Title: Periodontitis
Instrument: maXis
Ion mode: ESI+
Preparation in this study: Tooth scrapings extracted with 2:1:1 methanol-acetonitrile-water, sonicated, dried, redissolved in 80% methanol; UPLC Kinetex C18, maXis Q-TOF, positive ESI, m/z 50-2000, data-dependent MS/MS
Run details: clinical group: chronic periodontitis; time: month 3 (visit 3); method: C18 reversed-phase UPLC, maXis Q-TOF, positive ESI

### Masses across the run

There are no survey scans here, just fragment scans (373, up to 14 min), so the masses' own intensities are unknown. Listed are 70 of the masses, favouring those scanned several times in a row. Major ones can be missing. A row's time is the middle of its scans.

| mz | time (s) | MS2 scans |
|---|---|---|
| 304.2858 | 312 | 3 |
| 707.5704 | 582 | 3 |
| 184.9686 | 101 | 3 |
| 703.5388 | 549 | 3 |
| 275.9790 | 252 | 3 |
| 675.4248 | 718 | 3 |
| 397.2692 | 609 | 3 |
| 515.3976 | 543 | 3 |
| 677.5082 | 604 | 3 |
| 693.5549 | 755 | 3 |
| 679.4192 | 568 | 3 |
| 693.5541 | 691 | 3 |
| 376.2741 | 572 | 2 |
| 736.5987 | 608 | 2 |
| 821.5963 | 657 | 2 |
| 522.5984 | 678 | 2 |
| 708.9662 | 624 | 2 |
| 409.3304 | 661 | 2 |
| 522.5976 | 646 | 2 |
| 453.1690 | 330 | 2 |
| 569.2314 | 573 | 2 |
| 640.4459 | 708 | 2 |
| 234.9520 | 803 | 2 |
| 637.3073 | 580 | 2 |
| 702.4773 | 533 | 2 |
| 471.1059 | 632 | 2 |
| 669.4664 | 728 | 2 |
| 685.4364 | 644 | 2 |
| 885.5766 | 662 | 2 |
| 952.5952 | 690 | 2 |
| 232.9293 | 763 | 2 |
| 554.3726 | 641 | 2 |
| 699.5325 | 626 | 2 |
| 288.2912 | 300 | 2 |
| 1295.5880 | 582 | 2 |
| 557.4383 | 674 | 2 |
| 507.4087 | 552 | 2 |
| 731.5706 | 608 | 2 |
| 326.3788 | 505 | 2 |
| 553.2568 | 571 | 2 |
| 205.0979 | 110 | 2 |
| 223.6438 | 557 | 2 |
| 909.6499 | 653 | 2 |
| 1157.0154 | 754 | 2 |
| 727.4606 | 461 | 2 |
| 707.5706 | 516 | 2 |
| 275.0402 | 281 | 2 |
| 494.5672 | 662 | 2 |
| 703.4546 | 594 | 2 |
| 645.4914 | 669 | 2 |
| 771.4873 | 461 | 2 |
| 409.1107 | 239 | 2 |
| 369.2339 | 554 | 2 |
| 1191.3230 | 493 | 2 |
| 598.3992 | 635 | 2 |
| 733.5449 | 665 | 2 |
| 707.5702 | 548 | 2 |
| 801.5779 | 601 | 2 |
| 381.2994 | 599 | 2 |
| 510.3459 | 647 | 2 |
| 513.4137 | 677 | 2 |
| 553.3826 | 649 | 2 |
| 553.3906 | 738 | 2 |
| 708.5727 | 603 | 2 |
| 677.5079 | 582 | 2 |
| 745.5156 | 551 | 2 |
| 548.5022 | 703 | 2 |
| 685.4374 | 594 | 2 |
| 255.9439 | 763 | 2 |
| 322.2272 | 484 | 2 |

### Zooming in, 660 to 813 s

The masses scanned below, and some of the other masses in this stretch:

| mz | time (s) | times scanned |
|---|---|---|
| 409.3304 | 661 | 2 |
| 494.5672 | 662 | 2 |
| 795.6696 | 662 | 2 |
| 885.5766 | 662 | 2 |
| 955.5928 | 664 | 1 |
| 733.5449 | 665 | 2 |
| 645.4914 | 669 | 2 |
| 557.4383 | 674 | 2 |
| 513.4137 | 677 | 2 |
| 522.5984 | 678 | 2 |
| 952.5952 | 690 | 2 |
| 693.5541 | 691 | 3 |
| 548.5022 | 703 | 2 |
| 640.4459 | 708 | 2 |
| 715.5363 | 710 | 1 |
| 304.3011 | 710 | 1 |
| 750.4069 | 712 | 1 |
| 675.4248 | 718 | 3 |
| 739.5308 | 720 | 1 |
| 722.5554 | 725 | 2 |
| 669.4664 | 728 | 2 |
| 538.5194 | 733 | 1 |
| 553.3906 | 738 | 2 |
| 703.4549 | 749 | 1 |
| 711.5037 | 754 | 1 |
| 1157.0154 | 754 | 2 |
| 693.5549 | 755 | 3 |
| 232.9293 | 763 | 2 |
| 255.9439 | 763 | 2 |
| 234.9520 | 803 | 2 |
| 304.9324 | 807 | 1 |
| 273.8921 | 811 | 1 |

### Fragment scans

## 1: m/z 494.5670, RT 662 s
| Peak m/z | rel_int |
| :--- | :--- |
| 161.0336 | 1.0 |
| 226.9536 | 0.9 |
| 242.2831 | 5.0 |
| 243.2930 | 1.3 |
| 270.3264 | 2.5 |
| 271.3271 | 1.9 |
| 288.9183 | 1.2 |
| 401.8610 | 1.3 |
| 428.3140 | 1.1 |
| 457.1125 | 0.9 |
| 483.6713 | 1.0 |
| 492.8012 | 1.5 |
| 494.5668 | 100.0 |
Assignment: Best ion formula, uncertain: C34H72N+.

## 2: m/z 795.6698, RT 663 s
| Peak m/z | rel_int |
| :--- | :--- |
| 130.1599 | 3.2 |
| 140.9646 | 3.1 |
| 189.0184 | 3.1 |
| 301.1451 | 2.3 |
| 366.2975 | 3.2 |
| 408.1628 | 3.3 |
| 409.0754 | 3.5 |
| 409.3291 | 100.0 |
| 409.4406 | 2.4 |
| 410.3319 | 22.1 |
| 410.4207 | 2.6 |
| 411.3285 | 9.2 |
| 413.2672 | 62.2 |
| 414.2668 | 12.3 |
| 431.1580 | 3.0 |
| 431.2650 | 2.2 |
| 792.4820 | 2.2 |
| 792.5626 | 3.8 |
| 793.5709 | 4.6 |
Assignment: Best ion formula, uncertain: C46H92NaO8+.

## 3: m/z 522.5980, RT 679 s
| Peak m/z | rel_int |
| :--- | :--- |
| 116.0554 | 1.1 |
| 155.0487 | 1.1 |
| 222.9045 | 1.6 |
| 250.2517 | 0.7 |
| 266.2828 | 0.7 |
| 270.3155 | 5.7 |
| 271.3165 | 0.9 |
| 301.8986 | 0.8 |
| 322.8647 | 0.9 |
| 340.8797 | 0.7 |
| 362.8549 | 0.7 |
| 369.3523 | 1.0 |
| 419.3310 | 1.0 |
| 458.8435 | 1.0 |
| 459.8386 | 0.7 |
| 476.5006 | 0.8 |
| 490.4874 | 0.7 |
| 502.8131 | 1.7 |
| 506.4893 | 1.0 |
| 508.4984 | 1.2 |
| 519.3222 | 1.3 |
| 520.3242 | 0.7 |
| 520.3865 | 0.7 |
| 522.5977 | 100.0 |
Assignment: Best ion formula, uncertain: C36H76N+.

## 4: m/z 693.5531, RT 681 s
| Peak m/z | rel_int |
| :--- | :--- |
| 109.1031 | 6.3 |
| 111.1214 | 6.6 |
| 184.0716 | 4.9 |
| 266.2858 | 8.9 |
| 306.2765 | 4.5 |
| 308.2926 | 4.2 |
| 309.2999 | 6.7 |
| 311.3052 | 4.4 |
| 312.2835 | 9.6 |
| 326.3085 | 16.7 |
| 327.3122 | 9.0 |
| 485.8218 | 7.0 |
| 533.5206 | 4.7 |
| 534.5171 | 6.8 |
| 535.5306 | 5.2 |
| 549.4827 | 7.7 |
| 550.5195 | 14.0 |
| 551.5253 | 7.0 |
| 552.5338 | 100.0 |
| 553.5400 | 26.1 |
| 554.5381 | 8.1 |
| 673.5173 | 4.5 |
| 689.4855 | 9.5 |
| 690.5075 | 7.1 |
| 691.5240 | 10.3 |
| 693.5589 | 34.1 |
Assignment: Peaks explained: 550.5195 C35H68NO3+, 326.3085 C20H40NO2+, 266.2858 C18H36N+, 109.1031 C8H13+. A weak lead: PE-Cer 35:0;O3, C37H77N2O7P, [M+H]+.

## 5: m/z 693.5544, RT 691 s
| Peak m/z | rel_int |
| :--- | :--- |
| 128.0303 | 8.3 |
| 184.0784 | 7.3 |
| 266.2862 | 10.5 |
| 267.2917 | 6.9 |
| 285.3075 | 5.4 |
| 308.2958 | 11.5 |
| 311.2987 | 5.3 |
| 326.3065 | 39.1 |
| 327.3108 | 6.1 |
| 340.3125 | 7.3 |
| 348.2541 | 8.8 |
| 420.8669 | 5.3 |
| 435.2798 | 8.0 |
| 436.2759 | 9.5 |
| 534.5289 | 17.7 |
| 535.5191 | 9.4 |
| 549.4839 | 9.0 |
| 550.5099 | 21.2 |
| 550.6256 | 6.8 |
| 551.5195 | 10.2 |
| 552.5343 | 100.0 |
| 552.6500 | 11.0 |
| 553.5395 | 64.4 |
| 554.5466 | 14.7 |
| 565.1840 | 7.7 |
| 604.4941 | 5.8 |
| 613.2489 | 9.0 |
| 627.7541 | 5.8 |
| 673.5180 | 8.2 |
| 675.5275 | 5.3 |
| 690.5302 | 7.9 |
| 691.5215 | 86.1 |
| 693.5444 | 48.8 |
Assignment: Composition C37H78N2O7P+; not identified further. Likely class: Organic phosphoric acids and derivatives. This scan alone may not settle the call.

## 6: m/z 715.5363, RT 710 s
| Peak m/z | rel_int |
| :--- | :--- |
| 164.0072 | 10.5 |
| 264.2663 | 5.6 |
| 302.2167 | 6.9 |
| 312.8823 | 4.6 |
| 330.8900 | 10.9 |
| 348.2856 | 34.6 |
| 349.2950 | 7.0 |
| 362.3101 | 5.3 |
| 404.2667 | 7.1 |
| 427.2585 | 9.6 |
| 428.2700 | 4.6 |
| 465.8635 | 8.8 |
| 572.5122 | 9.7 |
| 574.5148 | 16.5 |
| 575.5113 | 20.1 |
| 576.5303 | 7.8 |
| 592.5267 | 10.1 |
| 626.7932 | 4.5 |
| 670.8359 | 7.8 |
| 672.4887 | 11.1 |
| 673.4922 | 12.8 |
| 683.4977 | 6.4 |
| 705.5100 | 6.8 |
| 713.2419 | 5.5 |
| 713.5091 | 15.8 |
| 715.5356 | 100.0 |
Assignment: A weak lead: PE-Cer 35:0;O3, C37H77N2O7P, [M+Na]+. This ion alone may not settle the call.

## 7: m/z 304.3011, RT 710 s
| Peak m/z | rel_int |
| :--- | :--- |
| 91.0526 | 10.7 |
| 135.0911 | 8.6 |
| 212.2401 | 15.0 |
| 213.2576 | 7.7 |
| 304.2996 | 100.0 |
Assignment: Fragments: 213.2576 C15H33+, 212.2401 C14H30N+, 91.0526 C7H7+. Best ion formula, uncertain: C21H38N+. Likely class: Benzene and substituted derivatives.

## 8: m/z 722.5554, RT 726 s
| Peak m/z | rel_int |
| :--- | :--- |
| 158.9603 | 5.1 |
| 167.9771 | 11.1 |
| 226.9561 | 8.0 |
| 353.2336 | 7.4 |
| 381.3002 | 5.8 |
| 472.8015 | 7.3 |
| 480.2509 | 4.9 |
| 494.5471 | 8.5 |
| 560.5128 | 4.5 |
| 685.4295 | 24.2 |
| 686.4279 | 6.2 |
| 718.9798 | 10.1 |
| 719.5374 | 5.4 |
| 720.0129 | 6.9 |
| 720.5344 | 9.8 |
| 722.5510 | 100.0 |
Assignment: Composition C40H77NNaO8+; not identified further. This ion alone may not settle the call.

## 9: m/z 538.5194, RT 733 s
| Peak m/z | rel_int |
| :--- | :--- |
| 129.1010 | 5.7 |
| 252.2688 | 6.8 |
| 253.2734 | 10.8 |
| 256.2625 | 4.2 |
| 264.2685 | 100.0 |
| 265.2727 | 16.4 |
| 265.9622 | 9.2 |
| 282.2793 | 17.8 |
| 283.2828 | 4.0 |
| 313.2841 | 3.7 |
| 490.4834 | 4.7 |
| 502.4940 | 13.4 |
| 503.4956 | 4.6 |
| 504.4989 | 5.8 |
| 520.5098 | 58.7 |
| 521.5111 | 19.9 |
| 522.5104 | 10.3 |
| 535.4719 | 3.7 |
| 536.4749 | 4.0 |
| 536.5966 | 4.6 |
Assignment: Fragment formulas: 520.5098 C34H66NO2+, 502.4940 C34H64NO+, 282.2793 C18H36NO+, 264.2685 C18H34N+, 256.2625 C16H34NO+, 252.2688 C17H34N+. Cer 18:1;O2/16:0, C34H67NO3, [M+H]+; ceramide by its class-specific fragments.

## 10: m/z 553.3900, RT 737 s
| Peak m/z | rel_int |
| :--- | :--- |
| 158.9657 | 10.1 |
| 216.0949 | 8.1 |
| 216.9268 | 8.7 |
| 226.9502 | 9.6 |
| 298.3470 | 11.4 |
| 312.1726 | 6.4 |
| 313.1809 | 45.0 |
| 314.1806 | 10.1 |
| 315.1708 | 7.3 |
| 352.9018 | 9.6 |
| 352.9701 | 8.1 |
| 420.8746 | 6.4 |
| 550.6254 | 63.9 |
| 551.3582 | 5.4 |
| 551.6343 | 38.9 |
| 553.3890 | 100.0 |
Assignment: Best ion formula, uncertain: C30H58NaO5S+. This scan alone may not settle the call.

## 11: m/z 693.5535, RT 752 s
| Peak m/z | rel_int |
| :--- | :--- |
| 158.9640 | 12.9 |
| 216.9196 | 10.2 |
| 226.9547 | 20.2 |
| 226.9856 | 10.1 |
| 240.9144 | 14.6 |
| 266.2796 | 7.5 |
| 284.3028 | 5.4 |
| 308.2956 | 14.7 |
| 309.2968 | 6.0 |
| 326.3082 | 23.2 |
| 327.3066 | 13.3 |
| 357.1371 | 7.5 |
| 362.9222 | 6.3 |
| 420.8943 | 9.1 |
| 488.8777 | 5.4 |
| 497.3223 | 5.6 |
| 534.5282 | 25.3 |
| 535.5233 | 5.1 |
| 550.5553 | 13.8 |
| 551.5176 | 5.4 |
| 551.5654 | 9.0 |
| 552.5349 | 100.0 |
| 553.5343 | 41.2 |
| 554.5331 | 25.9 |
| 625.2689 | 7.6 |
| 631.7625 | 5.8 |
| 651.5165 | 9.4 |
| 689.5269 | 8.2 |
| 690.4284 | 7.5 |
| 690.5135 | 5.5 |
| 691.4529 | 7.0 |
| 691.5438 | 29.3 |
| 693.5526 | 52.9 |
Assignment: Likely the lipid PE-Cer 35:0;O3 (C37H77N2O7P, [M+H]+). This scan alone may not settle the call.

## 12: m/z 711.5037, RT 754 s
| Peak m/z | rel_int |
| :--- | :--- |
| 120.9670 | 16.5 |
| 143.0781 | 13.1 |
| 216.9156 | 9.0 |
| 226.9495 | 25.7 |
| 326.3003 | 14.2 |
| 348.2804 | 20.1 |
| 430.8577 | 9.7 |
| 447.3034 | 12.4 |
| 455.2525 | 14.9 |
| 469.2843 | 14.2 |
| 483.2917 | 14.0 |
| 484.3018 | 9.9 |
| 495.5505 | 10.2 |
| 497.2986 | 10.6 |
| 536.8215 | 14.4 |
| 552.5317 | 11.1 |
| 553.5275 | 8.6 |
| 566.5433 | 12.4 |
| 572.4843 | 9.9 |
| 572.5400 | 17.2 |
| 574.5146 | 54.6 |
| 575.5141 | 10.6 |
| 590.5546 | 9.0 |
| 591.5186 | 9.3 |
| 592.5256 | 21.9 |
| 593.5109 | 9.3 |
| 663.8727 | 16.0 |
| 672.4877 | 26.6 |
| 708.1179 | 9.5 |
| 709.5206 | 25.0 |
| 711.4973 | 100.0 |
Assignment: Formula candidates: C37H73N2NaO7P+, score 0.09.

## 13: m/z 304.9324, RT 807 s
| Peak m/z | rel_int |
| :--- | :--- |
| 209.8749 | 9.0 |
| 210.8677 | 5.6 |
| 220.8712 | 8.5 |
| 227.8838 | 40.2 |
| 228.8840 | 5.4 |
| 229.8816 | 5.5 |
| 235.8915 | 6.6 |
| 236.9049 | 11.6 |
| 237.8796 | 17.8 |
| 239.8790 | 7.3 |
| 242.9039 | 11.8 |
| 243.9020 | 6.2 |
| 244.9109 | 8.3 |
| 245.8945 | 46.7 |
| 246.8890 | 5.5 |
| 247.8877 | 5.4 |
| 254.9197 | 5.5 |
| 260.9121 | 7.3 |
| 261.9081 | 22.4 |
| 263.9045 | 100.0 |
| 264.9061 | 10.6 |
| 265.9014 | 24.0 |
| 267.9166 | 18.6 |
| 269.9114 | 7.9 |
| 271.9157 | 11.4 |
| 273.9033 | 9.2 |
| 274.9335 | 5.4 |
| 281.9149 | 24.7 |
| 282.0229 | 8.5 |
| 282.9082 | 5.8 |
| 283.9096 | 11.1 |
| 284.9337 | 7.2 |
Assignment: Reads as inorganic or metal-containing ion.

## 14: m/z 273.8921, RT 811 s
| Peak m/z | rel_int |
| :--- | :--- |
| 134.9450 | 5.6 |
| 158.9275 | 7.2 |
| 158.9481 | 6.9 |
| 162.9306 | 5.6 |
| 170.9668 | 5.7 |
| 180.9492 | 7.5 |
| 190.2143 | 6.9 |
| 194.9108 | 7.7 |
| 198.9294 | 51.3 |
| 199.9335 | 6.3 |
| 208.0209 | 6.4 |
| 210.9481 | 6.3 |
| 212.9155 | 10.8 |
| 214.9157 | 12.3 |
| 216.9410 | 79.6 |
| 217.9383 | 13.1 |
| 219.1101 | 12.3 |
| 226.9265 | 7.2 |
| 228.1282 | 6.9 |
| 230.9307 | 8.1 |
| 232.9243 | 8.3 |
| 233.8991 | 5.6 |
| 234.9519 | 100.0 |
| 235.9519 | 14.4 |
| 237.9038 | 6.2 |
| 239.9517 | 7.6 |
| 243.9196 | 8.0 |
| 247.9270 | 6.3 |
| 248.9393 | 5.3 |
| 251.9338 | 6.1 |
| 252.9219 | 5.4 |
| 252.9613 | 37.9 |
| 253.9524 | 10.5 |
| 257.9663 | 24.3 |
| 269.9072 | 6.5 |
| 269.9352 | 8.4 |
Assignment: Reads as inorganic or metal-containing ion. This scan alone may not settle the call.

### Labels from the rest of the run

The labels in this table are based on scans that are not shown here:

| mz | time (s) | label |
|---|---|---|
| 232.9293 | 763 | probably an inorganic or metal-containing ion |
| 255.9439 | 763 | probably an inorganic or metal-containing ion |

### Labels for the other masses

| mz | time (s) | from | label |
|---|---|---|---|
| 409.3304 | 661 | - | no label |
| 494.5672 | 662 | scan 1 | tentatively C34H72N+ |
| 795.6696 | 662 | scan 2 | tentatively C46H92NaO8+ |
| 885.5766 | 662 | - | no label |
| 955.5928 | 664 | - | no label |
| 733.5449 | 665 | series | probably a PEG-type polymer or detergent, in a series with steps of C2H4O |
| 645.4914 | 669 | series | probably a PEG-type polymer or detergent, in a series with steps of C2H4O |
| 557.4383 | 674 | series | probably a PEG-type polymer or detergent, in a series with steps of C2H4O |
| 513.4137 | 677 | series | probably a PEG-type polymer or detergent, in a series with steps of C2H4O |
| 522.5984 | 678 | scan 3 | tentatively C36H76N+ |
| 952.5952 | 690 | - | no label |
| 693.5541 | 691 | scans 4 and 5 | tentatively PE-Cer 35:0;O3, C37H77N2O7P [M+H]+ |
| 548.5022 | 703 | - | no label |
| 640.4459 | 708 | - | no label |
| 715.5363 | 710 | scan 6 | tentatively PE-Cer 35:0;O3, C37H77N2O7P [M+Na]+ |
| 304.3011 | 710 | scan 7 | tentatively C21H38N+ |
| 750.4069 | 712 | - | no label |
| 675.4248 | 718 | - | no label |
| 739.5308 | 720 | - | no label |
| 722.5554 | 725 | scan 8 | probably C40H77NNaO8+ |
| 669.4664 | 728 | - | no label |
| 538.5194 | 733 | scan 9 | Cer 18:1;O2/16:0, C34H67NO3 [M+H]+ |
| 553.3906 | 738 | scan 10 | tentatively C30H58NaO5S+ |
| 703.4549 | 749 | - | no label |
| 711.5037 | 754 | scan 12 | no label |
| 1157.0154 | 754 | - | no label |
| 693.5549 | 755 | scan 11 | likely PE-Cer 35:0;O3, C37H77N2O7P [M+H]+ |
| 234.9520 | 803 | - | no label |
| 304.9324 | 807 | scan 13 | probably an inorganic or metal-containing ion |
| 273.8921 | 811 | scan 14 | probably an inorganic or metal-containing ion |